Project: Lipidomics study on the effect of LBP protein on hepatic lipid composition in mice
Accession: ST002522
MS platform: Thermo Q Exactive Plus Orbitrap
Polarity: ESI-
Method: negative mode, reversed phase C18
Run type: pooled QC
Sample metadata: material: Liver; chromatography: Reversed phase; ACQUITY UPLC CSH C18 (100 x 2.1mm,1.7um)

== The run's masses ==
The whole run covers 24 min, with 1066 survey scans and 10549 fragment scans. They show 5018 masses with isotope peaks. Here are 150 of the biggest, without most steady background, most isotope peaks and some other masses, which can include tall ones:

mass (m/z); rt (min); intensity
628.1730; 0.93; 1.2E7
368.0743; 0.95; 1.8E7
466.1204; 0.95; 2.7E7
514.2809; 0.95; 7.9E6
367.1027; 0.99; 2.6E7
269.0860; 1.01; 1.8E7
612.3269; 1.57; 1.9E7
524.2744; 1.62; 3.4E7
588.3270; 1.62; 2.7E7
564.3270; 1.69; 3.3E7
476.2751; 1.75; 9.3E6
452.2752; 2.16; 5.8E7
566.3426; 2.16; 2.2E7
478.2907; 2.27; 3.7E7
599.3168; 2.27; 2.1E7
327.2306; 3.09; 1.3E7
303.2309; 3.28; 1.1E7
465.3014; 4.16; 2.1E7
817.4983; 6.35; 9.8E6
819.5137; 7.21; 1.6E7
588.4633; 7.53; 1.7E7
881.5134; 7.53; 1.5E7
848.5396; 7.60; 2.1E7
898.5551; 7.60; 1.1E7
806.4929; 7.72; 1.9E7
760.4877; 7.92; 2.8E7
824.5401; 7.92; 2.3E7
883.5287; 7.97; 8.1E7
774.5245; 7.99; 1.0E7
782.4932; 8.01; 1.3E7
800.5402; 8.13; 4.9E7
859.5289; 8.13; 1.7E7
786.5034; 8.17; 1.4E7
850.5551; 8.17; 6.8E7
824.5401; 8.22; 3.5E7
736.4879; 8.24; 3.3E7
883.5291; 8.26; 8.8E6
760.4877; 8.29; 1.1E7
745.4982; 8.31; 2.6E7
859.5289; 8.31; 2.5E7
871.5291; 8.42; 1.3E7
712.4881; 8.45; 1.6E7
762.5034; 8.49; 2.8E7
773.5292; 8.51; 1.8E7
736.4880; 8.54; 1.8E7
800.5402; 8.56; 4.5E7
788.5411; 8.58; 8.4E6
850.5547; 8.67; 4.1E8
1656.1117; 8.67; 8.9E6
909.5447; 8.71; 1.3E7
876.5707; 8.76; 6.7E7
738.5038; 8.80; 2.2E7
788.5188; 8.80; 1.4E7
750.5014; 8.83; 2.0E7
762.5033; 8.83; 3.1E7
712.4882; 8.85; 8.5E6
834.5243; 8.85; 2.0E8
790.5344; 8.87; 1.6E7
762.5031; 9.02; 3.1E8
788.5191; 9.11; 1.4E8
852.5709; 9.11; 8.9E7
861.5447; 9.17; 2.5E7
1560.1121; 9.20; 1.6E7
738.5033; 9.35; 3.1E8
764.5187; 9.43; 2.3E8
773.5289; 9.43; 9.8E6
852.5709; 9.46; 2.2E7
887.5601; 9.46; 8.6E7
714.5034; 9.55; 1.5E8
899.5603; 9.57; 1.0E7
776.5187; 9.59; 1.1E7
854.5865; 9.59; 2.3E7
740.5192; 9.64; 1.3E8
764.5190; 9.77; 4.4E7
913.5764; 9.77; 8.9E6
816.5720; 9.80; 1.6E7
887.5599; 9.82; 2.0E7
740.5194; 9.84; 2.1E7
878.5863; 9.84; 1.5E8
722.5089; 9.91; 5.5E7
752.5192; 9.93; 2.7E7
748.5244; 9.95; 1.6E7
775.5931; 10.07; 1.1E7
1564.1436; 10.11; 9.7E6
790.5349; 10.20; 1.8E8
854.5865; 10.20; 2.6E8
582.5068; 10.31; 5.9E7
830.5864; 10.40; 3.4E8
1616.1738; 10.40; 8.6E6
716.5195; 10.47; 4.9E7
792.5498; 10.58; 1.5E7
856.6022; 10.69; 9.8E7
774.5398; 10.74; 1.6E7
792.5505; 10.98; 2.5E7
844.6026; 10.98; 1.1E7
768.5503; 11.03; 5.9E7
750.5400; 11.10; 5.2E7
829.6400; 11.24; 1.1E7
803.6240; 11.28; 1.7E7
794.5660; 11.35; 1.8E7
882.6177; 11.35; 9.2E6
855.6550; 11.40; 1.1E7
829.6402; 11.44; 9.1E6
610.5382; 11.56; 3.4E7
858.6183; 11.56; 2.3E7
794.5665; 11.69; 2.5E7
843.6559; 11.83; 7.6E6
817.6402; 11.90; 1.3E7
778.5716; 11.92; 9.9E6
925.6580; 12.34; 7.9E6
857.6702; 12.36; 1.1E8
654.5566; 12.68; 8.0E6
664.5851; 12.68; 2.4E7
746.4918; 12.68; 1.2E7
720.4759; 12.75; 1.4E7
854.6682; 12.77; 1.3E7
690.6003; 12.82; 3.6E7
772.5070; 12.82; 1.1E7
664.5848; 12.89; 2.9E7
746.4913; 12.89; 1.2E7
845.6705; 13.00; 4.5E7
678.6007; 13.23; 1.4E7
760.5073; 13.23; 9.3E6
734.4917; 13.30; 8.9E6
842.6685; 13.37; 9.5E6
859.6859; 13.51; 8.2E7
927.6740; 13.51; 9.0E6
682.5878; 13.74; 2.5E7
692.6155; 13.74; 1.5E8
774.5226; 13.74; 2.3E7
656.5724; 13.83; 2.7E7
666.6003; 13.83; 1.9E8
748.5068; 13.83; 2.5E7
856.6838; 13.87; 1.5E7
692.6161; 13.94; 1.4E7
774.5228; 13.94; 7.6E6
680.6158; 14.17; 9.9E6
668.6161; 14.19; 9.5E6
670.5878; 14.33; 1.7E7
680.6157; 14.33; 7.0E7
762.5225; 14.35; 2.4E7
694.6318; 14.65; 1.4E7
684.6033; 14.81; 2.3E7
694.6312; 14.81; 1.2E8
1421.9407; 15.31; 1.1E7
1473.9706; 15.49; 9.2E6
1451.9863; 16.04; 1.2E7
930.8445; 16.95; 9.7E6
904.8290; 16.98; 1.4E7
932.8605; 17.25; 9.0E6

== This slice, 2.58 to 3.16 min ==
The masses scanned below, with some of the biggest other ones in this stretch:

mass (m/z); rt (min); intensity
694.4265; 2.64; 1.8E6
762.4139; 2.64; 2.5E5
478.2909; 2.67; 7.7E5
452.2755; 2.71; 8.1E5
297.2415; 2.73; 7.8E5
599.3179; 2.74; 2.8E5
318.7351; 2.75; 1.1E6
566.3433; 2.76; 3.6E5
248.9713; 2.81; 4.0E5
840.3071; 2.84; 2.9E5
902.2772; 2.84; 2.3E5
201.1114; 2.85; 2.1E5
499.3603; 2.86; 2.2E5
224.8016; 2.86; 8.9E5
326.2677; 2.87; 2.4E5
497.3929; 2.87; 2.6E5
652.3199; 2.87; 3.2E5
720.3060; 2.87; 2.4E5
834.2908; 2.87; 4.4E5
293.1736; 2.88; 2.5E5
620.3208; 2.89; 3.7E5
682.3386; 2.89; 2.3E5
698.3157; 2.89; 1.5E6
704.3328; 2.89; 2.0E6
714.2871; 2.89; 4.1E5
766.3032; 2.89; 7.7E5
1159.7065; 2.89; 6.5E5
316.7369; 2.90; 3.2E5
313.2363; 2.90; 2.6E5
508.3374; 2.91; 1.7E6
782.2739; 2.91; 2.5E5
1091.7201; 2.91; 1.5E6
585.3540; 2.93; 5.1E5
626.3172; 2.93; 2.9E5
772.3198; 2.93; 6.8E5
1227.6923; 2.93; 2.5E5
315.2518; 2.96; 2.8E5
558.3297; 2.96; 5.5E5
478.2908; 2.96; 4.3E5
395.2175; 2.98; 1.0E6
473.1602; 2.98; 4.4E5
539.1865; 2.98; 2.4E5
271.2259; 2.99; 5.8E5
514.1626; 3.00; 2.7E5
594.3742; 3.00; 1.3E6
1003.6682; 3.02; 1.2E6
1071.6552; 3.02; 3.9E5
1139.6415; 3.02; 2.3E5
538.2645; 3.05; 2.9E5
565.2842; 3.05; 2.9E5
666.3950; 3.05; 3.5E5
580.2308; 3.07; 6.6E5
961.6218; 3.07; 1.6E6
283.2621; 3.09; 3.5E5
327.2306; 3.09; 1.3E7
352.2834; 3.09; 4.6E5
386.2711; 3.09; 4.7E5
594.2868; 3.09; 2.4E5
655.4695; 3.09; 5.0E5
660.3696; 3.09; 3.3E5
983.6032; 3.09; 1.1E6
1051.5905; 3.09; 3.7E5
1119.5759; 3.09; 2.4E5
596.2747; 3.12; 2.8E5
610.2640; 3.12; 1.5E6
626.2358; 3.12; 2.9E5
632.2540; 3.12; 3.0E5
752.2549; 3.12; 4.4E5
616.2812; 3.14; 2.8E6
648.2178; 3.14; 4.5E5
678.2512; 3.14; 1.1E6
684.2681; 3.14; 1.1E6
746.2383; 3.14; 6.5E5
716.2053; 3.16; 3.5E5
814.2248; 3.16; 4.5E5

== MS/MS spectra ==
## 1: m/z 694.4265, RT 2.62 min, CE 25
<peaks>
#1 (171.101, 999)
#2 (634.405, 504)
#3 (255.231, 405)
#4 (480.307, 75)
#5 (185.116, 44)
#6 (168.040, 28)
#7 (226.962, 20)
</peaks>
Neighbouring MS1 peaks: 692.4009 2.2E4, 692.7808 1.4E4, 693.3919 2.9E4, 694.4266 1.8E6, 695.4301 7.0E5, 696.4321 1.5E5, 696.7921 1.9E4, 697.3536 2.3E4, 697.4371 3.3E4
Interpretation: [M+HCOO]- of PC 25:1;O, C33H64NO9P.
Peak assignments: 634.405 = C32H61NO9P- | 480.307 = C23H47NO7P- | 255.231 = C16H31O2- | 185.116 = C10H17O3- | 171.101 = C9H15O3-

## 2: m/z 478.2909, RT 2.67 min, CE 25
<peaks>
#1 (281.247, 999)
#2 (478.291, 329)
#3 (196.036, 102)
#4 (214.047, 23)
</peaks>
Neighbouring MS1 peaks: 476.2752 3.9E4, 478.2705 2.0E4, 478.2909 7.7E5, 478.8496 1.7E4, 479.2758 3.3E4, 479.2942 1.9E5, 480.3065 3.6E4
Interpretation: Lipid: LPE 18:1 (C23H46NO7P, [M-H]-).
Peak assignments: 478.291 = precursor | 281.247 = C18H33O2- | 196.036 = C5H11NO5P-

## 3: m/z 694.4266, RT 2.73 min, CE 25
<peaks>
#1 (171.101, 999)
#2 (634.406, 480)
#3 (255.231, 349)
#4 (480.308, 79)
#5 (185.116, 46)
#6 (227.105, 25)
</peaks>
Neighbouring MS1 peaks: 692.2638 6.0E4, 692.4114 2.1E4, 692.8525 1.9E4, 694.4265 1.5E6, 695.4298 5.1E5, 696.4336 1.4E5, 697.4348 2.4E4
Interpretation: [M+HCOO]- of PC 25:1;O, C33H64NO9P.
Peak assignments: 634.406 = C32H61NO9P- | 255.231 = C16H31O2- | 185.116 = C10H17O3- | 171.101 = C9H15O3-

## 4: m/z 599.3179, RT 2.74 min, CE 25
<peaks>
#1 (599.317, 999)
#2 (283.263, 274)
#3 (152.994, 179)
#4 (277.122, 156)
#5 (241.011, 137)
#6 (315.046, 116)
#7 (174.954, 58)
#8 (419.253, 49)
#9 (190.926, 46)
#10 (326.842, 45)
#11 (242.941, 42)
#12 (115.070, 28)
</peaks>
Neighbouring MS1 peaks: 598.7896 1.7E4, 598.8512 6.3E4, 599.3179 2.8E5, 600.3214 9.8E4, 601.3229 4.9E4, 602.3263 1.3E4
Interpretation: lysophosphatidylinositol; LPI 18:0; C27H53O12P; [M-H]-.
Peak assignments: 599.317 = precursor | 419.253 = C21H40O6P- | 315.046 = C9H16O10P- | 283.263 = C18H35O2- | 241.011 = C6H10O8P- | 152.994 = C3H6O5P-

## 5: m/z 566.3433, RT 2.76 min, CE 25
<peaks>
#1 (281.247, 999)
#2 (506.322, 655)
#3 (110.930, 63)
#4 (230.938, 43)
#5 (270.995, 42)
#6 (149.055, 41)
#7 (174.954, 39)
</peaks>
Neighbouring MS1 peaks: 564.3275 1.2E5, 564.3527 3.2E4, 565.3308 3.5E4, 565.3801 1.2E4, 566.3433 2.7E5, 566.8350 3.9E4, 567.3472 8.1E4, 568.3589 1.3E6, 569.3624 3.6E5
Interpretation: Fragments are those of a lysophosphatidylcholine. Mass fits LPC 18:1, C26H52NO7P, as [M+HCOO]-.
Peak assignments: 506.322 = C25H49NO7P- | 281.247 = C18H33O2-

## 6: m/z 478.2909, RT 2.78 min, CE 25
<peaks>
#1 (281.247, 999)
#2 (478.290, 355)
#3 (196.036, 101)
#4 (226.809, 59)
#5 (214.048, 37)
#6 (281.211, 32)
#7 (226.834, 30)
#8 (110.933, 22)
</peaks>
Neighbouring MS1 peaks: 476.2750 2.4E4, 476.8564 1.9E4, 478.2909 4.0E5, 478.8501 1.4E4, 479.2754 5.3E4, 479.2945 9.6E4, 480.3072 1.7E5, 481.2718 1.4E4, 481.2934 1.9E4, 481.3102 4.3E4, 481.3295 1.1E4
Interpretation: LPE 18:1, C23H46NO7P, [M-H]-; lysophosphatidylethanolamine by its class-specific fragments.
Peak assignments: 478.290 = precursor | 281.247 = C18H33O2- | 196.036 = C5H11NO5P-

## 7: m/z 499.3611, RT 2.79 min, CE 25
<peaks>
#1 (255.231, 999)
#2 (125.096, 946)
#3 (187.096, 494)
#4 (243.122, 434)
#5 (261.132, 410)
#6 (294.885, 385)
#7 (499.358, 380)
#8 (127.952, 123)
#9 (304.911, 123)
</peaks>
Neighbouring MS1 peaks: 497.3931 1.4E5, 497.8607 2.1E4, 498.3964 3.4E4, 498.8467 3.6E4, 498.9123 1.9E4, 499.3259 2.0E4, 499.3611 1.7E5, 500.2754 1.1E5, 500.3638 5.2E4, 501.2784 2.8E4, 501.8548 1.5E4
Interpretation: The ion is C28H51O7-.
Peak assignments: 499.358 = precursor | 261.132 = C12H21O6- | 255.231 = C16H31O2- | 243.122 = C12H19O5- | 187.096 = C9H15O4- | 125.096 = C8H13O-

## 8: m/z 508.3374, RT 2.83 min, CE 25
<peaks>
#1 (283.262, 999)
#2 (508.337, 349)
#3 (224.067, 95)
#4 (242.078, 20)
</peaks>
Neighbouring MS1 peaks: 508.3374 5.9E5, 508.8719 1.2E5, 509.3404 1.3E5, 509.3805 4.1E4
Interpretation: Likely formula C25H52NO7P ([M-H]-, ion C25H51NO7P-). Class: Glycerophospholipids.
Structure candidates for C25H52NO7P [M-H]-, most likely first: CCCCCCCCCCCCCCCCCC(=O)OCC(O)COP(=O)(O)OCCN(C)C (0.47) | other (0.53)
Peak assignments: 508.337 = precursor | 283.262 = C18H35O2- | 224.067 = C7H15NO5P-

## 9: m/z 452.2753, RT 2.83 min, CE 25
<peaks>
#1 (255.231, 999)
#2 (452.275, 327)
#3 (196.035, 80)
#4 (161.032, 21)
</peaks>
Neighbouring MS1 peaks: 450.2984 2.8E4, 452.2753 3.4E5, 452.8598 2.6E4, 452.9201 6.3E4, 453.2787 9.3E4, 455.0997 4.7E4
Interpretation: lysophosphatidylethanolamine; LPE 16:0; C21H44NO7P; [M-H]-. The spectrum gives chain length, not branching or attachment site.
Peak assignments: 452.275 = precursor | 255.231 = C16H31O2-

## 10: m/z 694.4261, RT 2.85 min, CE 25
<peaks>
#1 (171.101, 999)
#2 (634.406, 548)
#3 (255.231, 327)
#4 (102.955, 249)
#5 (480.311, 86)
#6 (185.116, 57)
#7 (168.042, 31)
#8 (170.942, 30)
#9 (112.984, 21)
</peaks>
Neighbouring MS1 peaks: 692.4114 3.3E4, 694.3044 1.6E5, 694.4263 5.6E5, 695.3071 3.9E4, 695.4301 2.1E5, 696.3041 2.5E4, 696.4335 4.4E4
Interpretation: [M+HCOO]- of PC 25:1;O, C33H64NO9P.
Peak assignments: 255.231 = C16H31O2- | 185.116 = C10H17O3- | 171.101 = C9H15O3-

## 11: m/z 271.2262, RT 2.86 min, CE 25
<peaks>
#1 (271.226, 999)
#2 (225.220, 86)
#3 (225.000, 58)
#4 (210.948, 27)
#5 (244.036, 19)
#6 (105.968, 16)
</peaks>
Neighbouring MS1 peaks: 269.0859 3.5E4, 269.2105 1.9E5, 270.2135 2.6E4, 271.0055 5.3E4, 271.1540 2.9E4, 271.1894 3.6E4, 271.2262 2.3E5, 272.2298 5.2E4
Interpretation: The ion is C16H31O3-.

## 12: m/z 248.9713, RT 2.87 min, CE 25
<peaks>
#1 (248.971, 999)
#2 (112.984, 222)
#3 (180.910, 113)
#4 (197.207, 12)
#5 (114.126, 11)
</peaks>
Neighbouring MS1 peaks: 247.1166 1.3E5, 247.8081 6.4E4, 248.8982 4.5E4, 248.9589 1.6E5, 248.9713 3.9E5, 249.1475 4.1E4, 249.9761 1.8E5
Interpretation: Likely inorganic or metal-containing ion.

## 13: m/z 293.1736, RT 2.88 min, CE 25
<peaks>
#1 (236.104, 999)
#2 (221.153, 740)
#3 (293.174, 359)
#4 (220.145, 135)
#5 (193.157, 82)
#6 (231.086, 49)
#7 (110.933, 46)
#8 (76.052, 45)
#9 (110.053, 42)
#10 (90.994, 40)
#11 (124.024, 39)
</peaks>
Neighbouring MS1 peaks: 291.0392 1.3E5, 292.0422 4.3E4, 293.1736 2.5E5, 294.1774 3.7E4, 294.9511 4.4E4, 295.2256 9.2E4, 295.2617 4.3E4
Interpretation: Likely formula C17H26O4 ([M-H]-, ion C17H25O4-).
Structure candidates for C17H26O4 [M-H]-, most likely first: CC(C)(C)C1=CC(O)(CCC(=O)O)C=C(C(C)(C)C)C1=O (0.36) | CCOC(=O)C1=CC(O)(C(C)(C)C)C(=O)C(C(C)(C)C)=C1 (0.04) | (3,5-ditert-butyl-4-hydroxyphenyl) 3-hydroxypropanoate, CC(C)(C)c1cc(OC(=O)CCO)cc(C(C)(C)C)c1O (0.04) | other (0.56)
Peak assignments: 293.174 = precursor | 236.104 = C13H16O4-• | 221.153 = C14H21O2- | 220.145 = C14H20O2-•

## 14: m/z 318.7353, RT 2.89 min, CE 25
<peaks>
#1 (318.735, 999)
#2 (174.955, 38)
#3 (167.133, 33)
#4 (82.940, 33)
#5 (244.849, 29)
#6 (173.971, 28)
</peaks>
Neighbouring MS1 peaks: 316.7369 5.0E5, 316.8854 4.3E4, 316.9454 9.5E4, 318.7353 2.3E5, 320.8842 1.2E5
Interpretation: Likely inorganic or metal-containing ion.

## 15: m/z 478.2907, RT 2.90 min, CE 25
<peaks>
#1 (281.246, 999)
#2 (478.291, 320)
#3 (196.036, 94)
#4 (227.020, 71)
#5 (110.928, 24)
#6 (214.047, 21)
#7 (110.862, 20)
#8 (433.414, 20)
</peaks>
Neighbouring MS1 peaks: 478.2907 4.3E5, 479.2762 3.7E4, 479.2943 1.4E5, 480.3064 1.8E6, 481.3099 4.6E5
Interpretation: lysophosphatidylethanolamine; LPE 18:1; C23H46NO7P; [M-H]-. The chain is known only by its carbons and double bonds.
Peak assignments: 478.291 = precursor | 281.246 = C18H33O2- | 196.036 = C5H11NO5P-

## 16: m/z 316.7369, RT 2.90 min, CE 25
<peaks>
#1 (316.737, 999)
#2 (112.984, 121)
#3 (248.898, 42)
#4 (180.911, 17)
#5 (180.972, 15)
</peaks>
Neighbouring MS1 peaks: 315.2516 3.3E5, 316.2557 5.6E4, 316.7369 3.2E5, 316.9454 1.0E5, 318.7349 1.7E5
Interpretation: Likely inorganic or metal-containing ion.

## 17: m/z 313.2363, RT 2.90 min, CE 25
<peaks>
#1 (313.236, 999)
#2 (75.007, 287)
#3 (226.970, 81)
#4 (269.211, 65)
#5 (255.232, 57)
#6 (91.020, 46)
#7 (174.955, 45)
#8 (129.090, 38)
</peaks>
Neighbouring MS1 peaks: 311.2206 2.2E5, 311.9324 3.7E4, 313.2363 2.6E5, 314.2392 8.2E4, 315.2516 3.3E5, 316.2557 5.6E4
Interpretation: Ion formula probably C18H33O4-. This scan alone may not settle the call.

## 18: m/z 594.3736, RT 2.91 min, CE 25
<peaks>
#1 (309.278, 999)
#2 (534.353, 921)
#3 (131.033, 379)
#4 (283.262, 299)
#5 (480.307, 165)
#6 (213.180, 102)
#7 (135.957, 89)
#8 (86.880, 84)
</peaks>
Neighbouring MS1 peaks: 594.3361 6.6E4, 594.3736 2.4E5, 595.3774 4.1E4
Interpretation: Lipid: LPC 20:1 (C28H56NO7P, [M+HCOO]-).
Peak assignments: 534.353 = C27H53NO7P- | 480.307 = C23H47NO7P- | 309.278 = C20H37O2- | 283.262 = C18H35O2- | 131.033 = C5H7O4-

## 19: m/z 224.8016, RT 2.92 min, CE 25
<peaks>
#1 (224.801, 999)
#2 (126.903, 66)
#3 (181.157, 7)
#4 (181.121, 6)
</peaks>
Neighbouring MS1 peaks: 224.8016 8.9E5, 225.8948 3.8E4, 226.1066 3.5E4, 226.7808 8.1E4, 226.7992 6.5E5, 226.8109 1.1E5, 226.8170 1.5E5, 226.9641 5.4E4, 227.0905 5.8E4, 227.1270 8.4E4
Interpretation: Likely inorganic or metal-containing ion. This scan alone may not settle the call.

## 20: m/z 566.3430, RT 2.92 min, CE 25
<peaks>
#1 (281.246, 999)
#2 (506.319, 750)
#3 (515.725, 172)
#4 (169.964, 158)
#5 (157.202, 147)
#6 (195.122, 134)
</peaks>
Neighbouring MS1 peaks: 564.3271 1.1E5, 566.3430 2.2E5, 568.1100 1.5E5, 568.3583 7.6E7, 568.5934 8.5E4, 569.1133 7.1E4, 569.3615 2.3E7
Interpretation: Level 3: LPC 18:1 | C26H52NO7P | [M+HCOO]-.
Peak assignments: 281.246 = C18H33O2- | 195.122 = C8H19O5-

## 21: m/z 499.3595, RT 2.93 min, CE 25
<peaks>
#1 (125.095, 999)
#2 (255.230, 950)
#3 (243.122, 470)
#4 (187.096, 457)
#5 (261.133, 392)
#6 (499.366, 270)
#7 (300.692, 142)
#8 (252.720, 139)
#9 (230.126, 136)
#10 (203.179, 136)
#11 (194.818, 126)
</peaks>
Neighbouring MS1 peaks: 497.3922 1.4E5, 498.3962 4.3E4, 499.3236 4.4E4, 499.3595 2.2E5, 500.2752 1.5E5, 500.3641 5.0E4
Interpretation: The ion is C28H51O7-. Class: Glycerolipids.
Peak assignments: 261.133 = C12H21O6- | 255.230 = C16H31O2- | 243.122 = C12H19O5- | 203.179 = C15H23- | 187.096 = C9H15O4- | 125.095 = C8H13O-

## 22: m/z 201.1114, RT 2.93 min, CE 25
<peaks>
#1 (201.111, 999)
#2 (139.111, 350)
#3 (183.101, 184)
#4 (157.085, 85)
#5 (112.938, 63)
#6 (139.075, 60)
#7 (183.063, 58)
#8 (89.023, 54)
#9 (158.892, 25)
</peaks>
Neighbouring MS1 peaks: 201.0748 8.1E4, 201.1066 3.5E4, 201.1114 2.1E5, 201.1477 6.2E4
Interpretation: Ion formula probably C10H17O4-.
Peak assignments: 201.111 = precursor | 183.101 = C10H15O3- | 157.085 = C8H13O3- | 139.111 = C9H15O- | 139.075 = C8H11O2- | 89.023 = C3H5O3-

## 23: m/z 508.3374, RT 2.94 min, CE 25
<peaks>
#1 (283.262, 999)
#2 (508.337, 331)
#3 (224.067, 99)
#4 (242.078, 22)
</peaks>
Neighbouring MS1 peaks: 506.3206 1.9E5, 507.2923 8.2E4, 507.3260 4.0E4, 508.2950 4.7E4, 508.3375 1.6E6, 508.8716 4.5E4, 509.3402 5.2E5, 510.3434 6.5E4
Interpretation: Likely formula C25H52NO7P ([M-H]-, ion C25H51NO7P-). Class: Glycerophospholipids.
Structure candidates for C25H52NO7P [M-H]-, most likely first: CCCCCCCCCCCCCCCCCC(=O)OCC(O)COP(=O)(O)OCCN(C)C (0.47) | other (0.53)
Peak assignments: 508.337 = precursor | 283.262 = C18H35O2- | 224.067 = C7H15NO5P-

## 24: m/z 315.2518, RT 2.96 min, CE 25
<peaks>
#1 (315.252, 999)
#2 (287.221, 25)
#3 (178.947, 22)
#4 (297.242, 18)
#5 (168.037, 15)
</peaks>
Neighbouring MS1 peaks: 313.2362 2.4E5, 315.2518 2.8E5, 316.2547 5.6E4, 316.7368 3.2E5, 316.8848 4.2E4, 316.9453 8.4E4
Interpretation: The ion is C18H35O4-. May be an in-source fragment.
Peak assignments: 315.252 = precursor | 297.242 = C18H33O3- | 287.221 = C16H31O4-

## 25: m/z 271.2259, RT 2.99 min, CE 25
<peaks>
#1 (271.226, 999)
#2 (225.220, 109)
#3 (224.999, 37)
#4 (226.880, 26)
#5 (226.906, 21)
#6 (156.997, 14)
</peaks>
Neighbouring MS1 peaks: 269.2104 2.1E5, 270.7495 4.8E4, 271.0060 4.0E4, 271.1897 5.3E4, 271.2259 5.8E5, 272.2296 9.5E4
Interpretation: The ion is C16H31O3-. Class: Fatty Acyls.
Peak assignments: 271.226 = precursor | 225.220 = C15H29O-

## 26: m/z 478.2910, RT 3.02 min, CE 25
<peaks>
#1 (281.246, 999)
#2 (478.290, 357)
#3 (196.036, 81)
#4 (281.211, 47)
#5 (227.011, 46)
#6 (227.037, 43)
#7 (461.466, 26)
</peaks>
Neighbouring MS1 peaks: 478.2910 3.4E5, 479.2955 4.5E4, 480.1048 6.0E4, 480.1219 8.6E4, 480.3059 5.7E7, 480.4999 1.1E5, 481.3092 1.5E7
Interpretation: [M-H]- of LPE 18:1, C23H46NO7P (rule-based lipid annotation).
Peak assignments: 478.290 = precursor | 281.246 = C18H33O2- | 281.211 = C17H29O3- | 196.036 = C5H11NO5P-

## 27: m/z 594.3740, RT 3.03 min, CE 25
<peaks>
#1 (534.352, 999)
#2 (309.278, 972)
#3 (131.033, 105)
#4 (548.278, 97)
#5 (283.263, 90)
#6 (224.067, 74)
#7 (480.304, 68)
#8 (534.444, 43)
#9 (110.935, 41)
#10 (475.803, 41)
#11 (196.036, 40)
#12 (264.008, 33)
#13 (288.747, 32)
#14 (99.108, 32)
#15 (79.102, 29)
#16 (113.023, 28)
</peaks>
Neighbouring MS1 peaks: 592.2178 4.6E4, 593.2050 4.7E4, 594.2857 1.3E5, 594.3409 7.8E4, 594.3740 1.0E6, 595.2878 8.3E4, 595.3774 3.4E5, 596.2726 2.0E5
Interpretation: lysophosphatidylcholine; LPC 20:1; C28H56NO7P; [M+HCOO]-.
Peak assignments: 534.352 = C27H53NO7P- | 309.278 = C20H37O2- | 283.263 = C18H35O2- | 224.067 = C7H15NO5P- | 196.036 = C5H11NO5P-

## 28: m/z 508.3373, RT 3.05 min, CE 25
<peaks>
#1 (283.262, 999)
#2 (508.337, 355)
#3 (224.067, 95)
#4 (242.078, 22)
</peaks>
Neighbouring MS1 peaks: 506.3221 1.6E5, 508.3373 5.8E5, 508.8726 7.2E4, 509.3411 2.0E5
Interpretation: Likely formula C25H52NO7P ([M-H]-, ion C25H51NO7P-).
Structure candidates for C25H52NO7P [M-H]-, most likely first: CCCCCCCCCCCCCCCCCC(=O)OCC(O)COP(=O)(O)OCCN(C)C (0.47) | other (0.53)
Peak assignments: 508.337 = precursor | 283.262 = C18H35O2- | 224.067 = C7H15NO5P-

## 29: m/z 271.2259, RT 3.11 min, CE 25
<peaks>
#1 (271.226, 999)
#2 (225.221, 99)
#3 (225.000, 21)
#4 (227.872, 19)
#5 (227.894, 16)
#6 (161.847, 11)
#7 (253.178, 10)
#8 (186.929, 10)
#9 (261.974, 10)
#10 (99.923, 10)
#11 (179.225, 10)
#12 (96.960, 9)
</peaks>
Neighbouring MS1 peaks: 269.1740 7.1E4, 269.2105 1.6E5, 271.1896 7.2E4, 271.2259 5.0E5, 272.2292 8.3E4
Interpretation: The ion is C16H31O3-.
Peak assignments: 271.226 = precursor | 225.221 = C15H29O-

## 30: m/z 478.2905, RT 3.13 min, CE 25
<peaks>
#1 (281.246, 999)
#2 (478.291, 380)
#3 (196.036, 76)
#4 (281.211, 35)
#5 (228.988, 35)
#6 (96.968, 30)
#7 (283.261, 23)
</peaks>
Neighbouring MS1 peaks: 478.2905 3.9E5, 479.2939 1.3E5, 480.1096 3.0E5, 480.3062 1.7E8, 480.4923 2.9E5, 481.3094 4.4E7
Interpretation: Fragments are those of a lysophosphatidylethanolamine. Mass fits LPE 18:1, C23H46NO7P, as [M-H]-.
Peak assignments: 478.291 = precursor | 281.246 = C18H33O2- | 196.036 = C5H11NO5P-

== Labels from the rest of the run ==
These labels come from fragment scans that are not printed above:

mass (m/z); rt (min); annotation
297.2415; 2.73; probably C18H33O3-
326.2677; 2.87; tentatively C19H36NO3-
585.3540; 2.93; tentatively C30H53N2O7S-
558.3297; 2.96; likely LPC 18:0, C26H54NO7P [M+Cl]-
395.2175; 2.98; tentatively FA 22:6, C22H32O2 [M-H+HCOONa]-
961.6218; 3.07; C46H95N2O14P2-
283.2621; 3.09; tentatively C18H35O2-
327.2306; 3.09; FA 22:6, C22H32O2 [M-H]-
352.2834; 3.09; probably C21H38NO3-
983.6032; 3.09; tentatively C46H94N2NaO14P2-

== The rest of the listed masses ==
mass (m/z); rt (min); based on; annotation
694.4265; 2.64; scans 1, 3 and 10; PC 25:1;O, C33H64NO9P [M+HCOO]-
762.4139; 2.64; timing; probably [M+HCOO+HCOONa]- of the molecule that gives 694.4265 (PC 25:1;O)
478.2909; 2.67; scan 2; LPE 18:1, C23H46NO7P [M-H]-
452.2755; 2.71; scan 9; LPE 16:0, C21H44NO7P [M-H]-
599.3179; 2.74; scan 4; LPI 18:0, C27H53O12P [M-H]-
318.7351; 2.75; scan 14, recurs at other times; probably an inorganic or metal-containing ion (perhaps background, or a peak's tail)
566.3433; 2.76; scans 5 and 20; LPC 18:1, C26H52NO7P [M+HCOO]-
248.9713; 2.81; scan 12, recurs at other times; probably an inorganic or metal-containing ion (perhaps background, or a peak's tail)
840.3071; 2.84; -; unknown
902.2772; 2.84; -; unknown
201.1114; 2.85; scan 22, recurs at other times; tentatively C10H17O4- (perhaps background, or a peak's tail)
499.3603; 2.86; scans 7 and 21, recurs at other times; C28H51O7- (perhaps background, or a peak's tail)
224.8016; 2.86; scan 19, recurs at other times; probably an inorganic or metal-containing ion (perhaps background, or a peak's tail)
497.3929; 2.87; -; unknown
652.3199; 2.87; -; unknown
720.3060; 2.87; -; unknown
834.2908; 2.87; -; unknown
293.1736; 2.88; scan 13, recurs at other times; probably C17H26O4 [M-H]- (perhaps background, or a peak's tail)
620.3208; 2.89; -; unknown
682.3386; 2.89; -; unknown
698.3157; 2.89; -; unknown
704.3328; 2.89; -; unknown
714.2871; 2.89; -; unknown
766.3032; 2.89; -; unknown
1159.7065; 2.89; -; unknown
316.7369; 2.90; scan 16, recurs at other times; probably an inorganic or metal-containing ion (perhaps background, or a peak's tail)
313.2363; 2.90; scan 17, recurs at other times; tentatively C18H33O4- (perhaps background, or a peak's tail)
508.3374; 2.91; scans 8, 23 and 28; probably C25H52NO7P [M-H]-
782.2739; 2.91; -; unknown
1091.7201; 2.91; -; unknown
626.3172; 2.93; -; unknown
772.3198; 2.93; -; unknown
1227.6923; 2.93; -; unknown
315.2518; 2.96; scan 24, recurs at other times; C18H35O4- (perhaps background, or a peak's tail)
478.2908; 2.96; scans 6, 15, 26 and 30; LPE 18:1, C23H46NO7P [M-H]-
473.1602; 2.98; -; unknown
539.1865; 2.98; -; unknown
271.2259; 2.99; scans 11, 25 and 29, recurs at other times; probably C16H31O3- (perhaps background, or a peak's tail)
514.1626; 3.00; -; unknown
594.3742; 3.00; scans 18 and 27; LPC 20:1, C28H56NO7P [M+HCOO]-
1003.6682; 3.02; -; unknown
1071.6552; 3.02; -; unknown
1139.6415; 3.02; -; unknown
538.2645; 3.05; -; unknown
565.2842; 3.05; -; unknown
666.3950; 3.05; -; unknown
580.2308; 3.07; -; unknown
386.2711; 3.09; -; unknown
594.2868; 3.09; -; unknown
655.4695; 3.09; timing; probably [2M-H]- of the molecule that gives 327.2306 (FA 22:6)
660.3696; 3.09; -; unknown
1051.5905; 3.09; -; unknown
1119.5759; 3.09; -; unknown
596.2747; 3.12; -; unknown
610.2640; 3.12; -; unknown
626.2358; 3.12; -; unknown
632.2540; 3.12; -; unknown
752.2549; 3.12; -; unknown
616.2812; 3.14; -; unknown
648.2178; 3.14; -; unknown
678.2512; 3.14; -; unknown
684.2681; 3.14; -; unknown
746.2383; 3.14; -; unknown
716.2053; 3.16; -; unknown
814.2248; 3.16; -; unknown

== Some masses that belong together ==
- At 2.64 min, 2 masses probably come from one molecule, PC 25:1;O (C33H64NO9P): 694.4265 [M+HCOO]- and 762.4139 [M+HCOO+HCOONa]-.
- At 3.09 min, 2 masses probably come from one molecule, FA 22:6 (C22H32O2): 327.2306 [M-H]- and 655.4695 [2M-H]-.